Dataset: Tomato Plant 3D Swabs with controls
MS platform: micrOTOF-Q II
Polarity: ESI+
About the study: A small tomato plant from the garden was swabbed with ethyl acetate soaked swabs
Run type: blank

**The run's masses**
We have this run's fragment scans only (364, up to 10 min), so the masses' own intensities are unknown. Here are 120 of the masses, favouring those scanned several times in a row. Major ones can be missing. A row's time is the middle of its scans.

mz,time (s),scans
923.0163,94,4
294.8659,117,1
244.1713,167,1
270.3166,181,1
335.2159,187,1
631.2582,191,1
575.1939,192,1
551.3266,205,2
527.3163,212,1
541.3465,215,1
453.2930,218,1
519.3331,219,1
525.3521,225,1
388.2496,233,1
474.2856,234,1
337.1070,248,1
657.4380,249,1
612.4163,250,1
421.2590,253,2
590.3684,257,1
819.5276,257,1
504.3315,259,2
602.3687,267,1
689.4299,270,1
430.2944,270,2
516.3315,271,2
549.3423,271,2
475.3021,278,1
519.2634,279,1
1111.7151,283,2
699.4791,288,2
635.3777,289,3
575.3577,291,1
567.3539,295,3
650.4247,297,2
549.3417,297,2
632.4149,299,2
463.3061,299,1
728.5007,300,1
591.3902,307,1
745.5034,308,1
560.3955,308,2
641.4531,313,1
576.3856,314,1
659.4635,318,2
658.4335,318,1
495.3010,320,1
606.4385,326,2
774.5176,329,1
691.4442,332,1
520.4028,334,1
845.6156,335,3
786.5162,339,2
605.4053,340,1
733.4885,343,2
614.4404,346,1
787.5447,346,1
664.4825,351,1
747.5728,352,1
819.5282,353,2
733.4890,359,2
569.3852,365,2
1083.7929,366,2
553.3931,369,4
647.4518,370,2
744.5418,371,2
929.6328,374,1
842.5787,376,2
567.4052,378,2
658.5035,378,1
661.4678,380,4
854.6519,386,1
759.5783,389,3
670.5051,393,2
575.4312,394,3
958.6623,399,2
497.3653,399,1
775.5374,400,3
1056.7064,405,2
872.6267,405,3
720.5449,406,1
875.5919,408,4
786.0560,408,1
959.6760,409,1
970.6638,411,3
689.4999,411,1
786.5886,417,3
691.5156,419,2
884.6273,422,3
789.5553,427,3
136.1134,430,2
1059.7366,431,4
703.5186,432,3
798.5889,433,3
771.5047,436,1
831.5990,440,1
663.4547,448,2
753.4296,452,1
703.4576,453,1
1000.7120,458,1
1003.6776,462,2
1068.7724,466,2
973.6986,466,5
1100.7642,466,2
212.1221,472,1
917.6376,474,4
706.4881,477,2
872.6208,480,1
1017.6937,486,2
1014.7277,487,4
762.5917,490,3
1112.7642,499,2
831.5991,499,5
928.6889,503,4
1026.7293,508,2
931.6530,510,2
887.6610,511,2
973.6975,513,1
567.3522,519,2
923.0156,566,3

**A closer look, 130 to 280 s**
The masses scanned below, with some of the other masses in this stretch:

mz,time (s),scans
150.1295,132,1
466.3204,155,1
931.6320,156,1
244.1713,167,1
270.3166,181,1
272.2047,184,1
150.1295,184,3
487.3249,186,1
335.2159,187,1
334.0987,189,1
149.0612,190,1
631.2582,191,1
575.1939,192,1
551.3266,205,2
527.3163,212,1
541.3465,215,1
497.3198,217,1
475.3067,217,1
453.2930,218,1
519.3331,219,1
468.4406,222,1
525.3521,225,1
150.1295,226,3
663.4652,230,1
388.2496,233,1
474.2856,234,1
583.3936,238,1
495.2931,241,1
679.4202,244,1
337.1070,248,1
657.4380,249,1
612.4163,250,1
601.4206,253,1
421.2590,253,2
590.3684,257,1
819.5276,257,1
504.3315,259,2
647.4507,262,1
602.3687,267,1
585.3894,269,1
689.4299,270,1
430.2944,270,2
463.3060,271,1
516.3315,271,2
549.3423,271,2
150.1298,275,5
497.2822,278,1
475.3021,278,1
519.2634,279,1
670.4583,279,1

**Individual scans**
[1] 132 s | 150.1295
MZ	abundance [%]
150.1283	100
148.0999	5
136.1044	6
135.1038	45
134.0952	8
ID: Tentative composition C10H16N+. A better scan would help confirm this. Estimated probability 0.78.
Peaks:
- 134.0952 = C9H12N+ (CH4 lost)
- 150.1283 = precursor

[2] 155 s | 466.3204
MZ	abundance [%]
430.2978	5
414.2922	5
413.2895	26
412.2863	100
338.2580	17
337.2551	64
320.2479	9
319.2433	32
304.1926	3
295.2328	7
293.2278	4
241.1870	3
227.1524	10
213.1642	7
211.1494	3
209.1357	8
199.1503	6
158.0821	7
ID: Tentatively glycocholic acid, CC(CCC(=O)NCC(=O)O)C1CCC2C3C(O)CC4CC(O)CCC4(C)C3CC(O)C12C (C26H43NO6, [M+H]+). Estimated probability 0.57. Likely class: Steroids and steroid derivatives.
Peaks:
- 158.0821 = C7H12NO3+
- 199.1503 = C15H19+
- 209.1357 = C16H17+
- 213.1642 = C16H21+
- 319.2433 = C24H31+
- 337.2551 = C24H33O+
- 412.2863 = C26H38NO3+ (3 H2O lost)
- 430.2978 = C26H40NO4+ (2 H2O lost)
Structure candidates for C26H43NO6 [M+H]+, most likely first:
- glycocholic acid, CC(CCC(=O)NCC(=O)O)C1CCC2C3C(O)CC4CC(O)CCC4(C)C3CC(O)C12C: 57%
- CC(CCC(=O)NCC(=O)O)C1CCC2C3(O)CCC4CC(O)CCC4(C)C3CC(O)C12C: 6%
- not listed: 37%

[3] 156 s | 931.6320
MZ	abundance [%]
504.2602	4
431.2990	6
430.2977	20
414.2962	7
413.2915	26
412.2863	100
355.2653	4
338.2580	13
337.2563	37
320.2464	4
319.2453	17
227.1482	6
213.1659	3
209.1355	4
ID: Comes out with scan 2, and the two masses fit one molecule, C26H43NO6, as [M+H]+ there and [2M+H]+ here. That would make the ion C52H87N2O12+.
Peaks:
- 319.2453 = C24H31+
- 412.2863 = C26H38NO3+
- 430.2977 = C26H40NO4+

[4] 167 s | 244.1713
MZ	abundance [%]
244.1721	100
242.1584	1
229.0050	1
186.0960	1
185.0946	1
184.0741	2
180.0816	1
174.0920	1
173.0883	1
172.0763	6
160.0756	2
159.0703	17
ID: [M+H]+ of C16H21NO, probably HHQ, CCCCCCCc1cc(=O)c2ccccc2[nH]1. A better scan would help confirm this. Estimated probability 0.78.
Peaks:
- 172.0763 = C11H10NO+ from *CCc1cc(=O)c2ccccc2[nH]1
- 174.0920 = C11H12NO+ from *CCc1cc(=O)c2ccccc2[nH]1
- 244.1721 = precursor
Structure candidates for C16H21NO [M+H]+, most likely first:
- HHQ, CCCCCCCc1cc(=O)c2ccccc2[nH]1: 78%
- not listed: 22%

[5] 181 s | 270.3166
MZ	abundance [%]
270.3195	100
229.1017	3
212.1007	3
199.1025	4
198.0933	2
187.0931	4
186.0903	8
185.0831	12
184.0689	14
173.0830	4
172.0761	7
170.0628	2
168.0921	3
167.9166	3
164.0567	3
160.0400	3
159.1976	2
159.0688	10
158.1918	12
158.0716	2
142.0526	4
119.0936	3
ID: Ion formula C18H40N+; adduct and structure open. A better scan would help confirm this.

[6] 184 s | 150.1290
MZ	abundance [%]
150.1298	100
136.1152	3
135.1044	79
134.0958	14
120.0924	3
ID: Ion formula C10H16N+; adduct and structure open. Estimated probability 0.96.
Peaks:
- 134.0958 = C9H12N+ (CH4 lost)
- 150.1298 = precursor

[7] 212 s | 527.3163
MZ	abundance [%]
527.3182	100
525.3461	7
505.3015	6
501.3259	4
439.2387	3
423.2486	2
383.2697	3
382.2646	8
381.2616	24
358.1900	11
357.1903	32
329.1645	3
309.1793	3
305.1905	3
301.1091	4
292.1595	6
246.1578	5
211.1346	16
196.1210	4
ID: Likely Rha-C10-C10, CCCCCCCC(CC(=O)O)OC(=O)CC(CCCCCCC)OC1OC(C)C(O)C(O)C1O or a close isomer (C26H48O9, [M+Na]+). Estimated probability 0.76.
Peaks:
- 211.1346 = C12H19O3+
- 329.1645 = C16H25O7+
- 381.2616 = C20H38NaO5+
- 527.3182 = precursor

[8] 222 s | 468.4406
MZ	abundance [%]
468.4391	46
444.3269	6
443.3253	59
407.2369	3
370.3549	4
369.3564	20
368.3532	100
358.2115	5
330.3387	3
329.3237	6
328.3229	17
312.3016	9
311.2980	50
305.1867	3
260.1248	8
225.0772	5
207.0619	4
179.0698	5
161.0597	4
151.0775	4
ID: Likely CCCCCCCCCCCCCCCCCC(=O)OCCN1C(C)(C)CC(O)CC1(C)C or a close isomer (C29H57NO3, [M+H]+). Estimated probability 0.72. Likely class: Fatty Acyls.
Peaks:
- 311.2980 = C20H39O2+
- 328.3229 = C20H42NO2+
- 368.3532 = C23H46NO2+
- 468.4391 = precursor

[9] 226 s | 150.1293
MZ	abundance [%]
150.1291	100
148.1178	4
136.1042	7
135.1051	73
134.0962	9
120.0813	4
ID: Tentative composition C10H16N+. Estimated probability 0.90.
Peaks:
- 120.0813 = C8H10N+ (C2H6 lost)
- 134.0962 = C9H12N+ (CH4 lost)
- 150.1291 = precursor

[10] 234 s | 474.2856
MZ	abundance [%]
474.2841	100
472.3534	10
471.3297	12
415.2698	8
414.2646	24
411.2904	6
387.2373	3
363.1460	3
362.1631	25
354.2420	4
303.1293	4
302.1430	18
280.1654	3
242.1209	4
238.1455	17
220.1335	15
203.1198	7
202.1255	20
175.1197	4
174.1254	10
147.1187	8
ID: Tentative composition C25H41NNaO6+. Estimated probability 0.80.
Peaks:
- 147.1187 = C11H15+
- 174.1254 = C10H17NNa+
- 202.1255 = C13H16NO+
- 238.1455 = C13H20NO3+
- 242.1209 = C15H16NO2+
- 362.1631 = C17H25NNaO6+
- 414.2646 = C23H37NNaO4+ (C2H4O2 lost)
- 474.2841 = precursor

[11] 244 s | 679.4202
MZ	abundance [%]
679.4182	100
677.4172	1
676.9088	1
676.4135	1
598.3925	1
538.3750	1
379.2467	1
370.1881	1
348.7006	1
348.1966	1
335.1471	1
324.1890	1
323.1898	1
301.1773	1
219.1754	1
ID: Ion C39H60NaO8+, likely [M+Na]+ of C39H60O8; structure open. This ion alone may not settle the call. Estimated probability 0.72.
Peaks:
- 301.1773 = C17H26NaO3+
- 323.1898 = C18H27O5+
- 679.4182 = precursor

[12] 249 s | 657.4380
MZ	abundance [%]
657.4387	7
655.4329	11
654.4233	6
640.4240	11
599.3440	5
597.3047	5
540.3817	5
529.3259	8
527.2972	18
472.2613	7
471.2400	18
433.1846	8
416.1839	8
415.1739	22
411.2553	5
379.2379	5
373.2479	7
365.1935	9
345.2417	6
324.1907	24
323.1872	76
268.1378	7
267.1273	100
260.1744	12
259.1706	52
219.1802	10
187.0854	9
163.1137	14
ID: Elutes with scan 11, and the two masses fit one molecule, C39H60O8, as [M+Na]+ there and [M+H]+ here. The ion is then C39H61O8+.
Peaks:
- 163.1137 = C11H15O+
- 259.1706 = C17H23O2+
- 323.1872 = C18H27O5+
- 345.2417 = C22H33O3+
- 365.1935 = C20H29O6+
- 379.2379 = C18H35O8+
- 411.2553 = C26H35O4+
- 415.1739 = C23H27O7+
- 433.1846 = C23H29O8+
- 471.2400 = C27H35O7+
- 527.2972 = C31H43O7+
Structure candidates for C39H60O8 [M+H]+, most likely first:
- CC(C)(C)c1cc(CCC(=O)OCC(CO)(CO)COC(=O)CCc2cc(C(C)(C)C)c(O)c(C(C)(C)C)c2)cc(C(C)(C)C)c1O: 45%
- CC(C)(C)c1cc(CCC(=O)OCC(C)(COC(=O)CCc2cc(C(C)(C)C)c(O)c(C(C)(C)C)c2)C(O)O)cc(C(C)(C)C)c1O: 6%
- CC(C)(C)c1cc(CCC(=O)OCOCCCOCOC(=O)CCc2cc(C(C)(C)C)c(O)c(C(C)(C)C)c2)cc(C(C)(C)C)c1O: 4%
- not listed: 45%

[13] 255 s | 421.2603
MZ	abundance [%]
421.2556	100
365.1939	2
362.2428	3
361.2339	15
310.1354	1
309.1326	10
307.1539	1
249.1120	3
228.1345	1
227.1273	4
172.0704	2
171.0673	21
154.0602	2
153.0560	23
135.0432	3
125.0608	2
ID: Ion C22H38NaO6+, likely [M+Na]+ of C22H38O6; structure open. Estimated probability 0.72.
Peaks:
- 125.0608 = C7H9O2+
- 153.0560 = C8H9O3+
- 171.0673 = C8H11O4+
- 249.1120 = C12H18NaO4+
- 309.1326 = C14H22NaO6+
- 361.2339 = C20H34NaO4+ (C2H4O2 lost)
- 365.1939 = C18H30NaO6+ (C4H8 lost)
- 421.2556 = precursor

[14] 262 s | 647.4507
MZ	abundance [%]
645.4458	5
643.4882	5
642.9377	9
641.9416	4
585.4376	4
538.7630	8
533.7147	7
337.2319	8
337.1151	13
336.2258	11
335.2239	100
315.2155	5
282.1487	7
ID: Tentative composition C36H64NaO8+. Estimated probability 0.80.

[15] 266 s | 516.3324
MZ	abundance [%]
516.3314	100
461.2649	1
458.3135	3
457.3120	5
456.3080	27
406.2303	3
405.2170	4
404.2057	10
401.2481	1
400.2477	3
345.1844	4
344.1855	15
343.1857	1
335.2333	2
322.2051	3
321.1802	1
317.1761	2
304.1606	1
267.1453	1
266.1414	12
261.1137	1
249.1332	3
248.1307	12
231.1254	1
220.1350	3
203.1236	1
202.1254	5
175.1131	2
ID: Ion C28H47NNaO6+, likely [M+Na]+ of C28H47NO6; structure open. A better scan would help confirm this. Estimated probability 0.82.
Peaks:
- 175.1131 = C12H15O+
- 202.1254 = C13H16NO+
- 220.1350 = C13H18NO2+
- 248.1307 = C14H18NO3+
- 266.1414 = C14H20NO4+
- 322.2051 = C18H28NO4+
- 335.2333 = C22H32NaO+
- 344.1855 = C18H27NNaO4+
- 400.2477 = C22H35NNaO4+
- 404.2057 = C20H31NNaO6+
- 456.3080 = C26H43NNaO4+ (C2H4O2 lost)
- 516.3314 = precursor

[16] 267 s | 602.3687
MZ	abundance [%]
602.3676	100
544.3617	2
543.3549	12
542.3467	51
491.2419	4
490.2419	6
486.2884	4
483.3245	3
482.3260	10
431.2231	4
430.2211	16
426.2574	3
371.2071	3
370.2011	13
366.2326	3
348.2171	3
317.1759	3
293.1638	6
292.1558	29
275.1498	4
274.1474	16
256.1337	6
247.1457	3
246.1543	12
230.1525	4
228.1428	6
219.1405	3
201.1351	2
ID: Tentative composition C32H53NNaO8+. Estimated probability 0.63.
Peaks:
- 219.1405 = C14H19O2+
- 274.1474 = C16H20NO3+
- 366.2326 = C20H32NO5+
- 370.2011 = C20H29NNaO4+
- 430.2211 = C22H33NNaO6+
- 486.2884 = C26H41NNaO6+
- 490.2419 = C24H37NNaO8+
- 542.3467 = C30H49NNaO6+ (C2H4O2 lost)
- 602.3676 = precursor

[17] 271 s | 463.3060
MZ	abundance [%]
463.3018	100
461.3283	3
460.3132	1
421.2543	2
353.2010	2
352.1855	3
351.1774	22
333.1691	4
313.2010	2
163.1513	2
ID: Ion C25H44NaO6+, likely [M+Na]+ of C25H44O6; structure open. Estimated probability 0.92.
Peaks:
- 333.1691 = C17H26NaO5+
- 351.1774 = C17H28NaO6+
- 421.2543 = C22H38NaO6+ (C3H6 lost)
- 463.3018 = precursor

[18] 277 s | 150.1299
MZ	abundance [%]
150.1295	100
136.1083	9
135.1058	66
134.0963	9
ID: Tentative composition C10H16N+. A better scan would help confirm this. Estimated probability 0.57.
Peaks:
- 134.0963 = C9H12N+ (CH4 lost)
- 150.1295 = precursor

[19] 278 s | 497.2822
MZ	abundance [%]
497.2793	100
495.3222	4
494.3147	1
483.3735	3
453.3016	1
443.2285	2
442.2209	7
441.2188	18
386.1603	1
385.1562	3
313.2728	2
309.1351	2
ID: Tentatively bis(2,4-ditert-butylphenyl) hydrogen phosphate, CC(C)(C)c1ccc(OP(=O)(O)Oc2ccc(C(C)(C)C)cc2C(C)(C)C)c(C(C)(C)C)c1 (C28H43O4P, [M+Na]+). Estimated probability 0.54. Likely class: Organic phosphoric acids and derivatives. This ion alone may not settle the call.
Peaks:
- 385.1562 = C20H27NaO4P+
- 441.2188 = C24H35NaO4P+ (C4H8 lost)
- 497.2793 = precursor

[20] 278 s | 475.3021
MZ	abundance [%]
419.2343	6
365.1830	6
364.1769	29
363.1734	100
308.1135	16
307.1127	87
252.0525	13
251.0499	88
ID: Appears at about the same time as scan 19, and together they fit one molecule, C28H43O4P, as [M+Na]+ there and [M+H]+ here. The ion is then C28H44O4P+.
Peaks:
- 307.1127 = C16H20O4P+
- 363.1734 = C20H28O4P+
- 419.2343 = C24H36O4P+ (C4H8 lost)

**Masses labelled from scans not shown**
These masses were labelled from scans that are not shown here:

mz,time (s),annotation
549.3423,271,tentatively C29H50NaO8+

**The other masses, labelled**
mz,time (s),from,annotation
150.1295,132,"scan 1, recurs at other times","tentatively C10H16N+ (perhaps background, or a peak's tail)"
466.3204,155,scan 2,"tentatively glycocholic acid, C26H43NO6 [M+H]+"
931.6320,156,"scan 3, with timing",probably [2M+H]+ of the molecule that gives 466.3204 (tentatively glycocholic acid)
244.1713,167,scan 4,"likely HHQ, C16H21NO [M+H]+"
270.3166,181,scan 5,probably C18H40N+
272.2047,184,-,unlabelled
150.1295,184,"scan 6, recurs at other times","C10H16N+ (perhaps background, or a peak's tail)"
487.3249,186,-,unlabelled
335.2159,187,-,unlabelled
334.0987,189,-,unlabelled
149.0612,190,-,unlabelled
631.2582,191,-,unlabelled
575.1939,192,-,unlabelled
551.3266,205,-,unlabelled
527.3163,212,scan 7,"likely Rha-C10-C10 or an isomer, C26H48O9 [M+Na]+"
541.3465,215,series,"probably an ethoxylated polymer, one of a series with steps of C2H4O"
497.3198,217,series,"probably an ethoxylated polymer, one of a series with steps of C2H4O"
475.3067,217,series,"probably an ethoxylated polymer, one of a series with steps of C2H4O"
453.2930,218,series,"probably an ethoxylated polymer, one of a series with steps of C2H4O"
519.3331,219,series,"probably an ethoxylated polymer, one of a series with steps of C2H4O"
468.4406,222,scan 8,"likely CCCCCCCCCCCCCCCCCC(=O)OCCN1C(C)(C)CC(O)CC1(C)C or an isomer, C29H57NO3 [M+H]+, usually a lab contaminant"
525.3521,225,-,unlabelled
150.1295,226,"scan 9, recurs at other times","tentatively C10H16N+ (perhaps background, or a peak's tail)"
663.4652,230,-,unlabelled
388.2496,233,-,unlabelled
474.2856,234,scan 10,tentatively C25H41NNaO6+
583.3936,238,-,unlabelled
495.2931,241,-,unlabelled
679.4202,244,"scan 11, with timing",probably [M+Na]+ of the molecule that gives 657.4380 (C39H60O8)
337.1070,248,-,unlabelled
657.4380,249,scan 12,probably C39H60O8 [M+H]+
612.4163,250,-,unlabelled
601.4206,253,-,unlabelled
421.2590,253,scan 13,probably C22H38O6 [M+Na]+
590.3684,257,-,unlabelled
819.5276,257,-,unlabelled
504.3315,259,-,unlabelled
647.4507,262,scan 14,tentatively C36H64NaO8+
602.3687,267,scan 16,tentatively C32H53NNaO8+
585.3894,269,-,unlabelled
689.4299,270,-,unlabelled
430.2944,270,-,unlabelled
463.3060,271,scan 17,probably C25H44O6 [M+Na]+
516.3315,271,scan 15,probably C28H47NO6 [M+Na]+
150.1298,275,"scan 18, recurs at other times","tentatively C10H16N+ (perhaps background, or a peak's tail)"
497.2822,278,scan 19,"tentatively bis(2,4-ditert-butylphenyl) hydrogen phosphate, C28H43O4P [M+Na]+, usually a lab contaminant"
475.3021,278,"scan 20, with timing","probably [M+H]+ of the molecule that gives 497.2822 (C28H43O4P), usually a lab contaminant"
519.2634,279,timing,"probably [M+2Na-H]+ of the molecule that gives 497.2822 (C28H43O4P), usually a lab contaminant"
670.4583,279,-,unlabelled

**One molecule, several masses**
- At 155 s, 2 masses probably come from one molecule, tentatively glycocholic acid (C26H43NO6): 466.3204 [M+H]+ and 931.6320 [2M+H]+.
- At 249 s, 2 masses probably come from one molecule, C39H60O8: 657.4380 [M+H]+ and 679.4202 [M+Na]+.
- At 278 s, 3 masses probably come from one molecule, tentatively bis(2,4-ditert-butylphenyl) hydrogen phosphate (C28H43O4P), usually a lab contaminant: 497.2822 [M+Na]+, 475.3021 [M+H]+ and 519.2634 [M+2Na-H]+.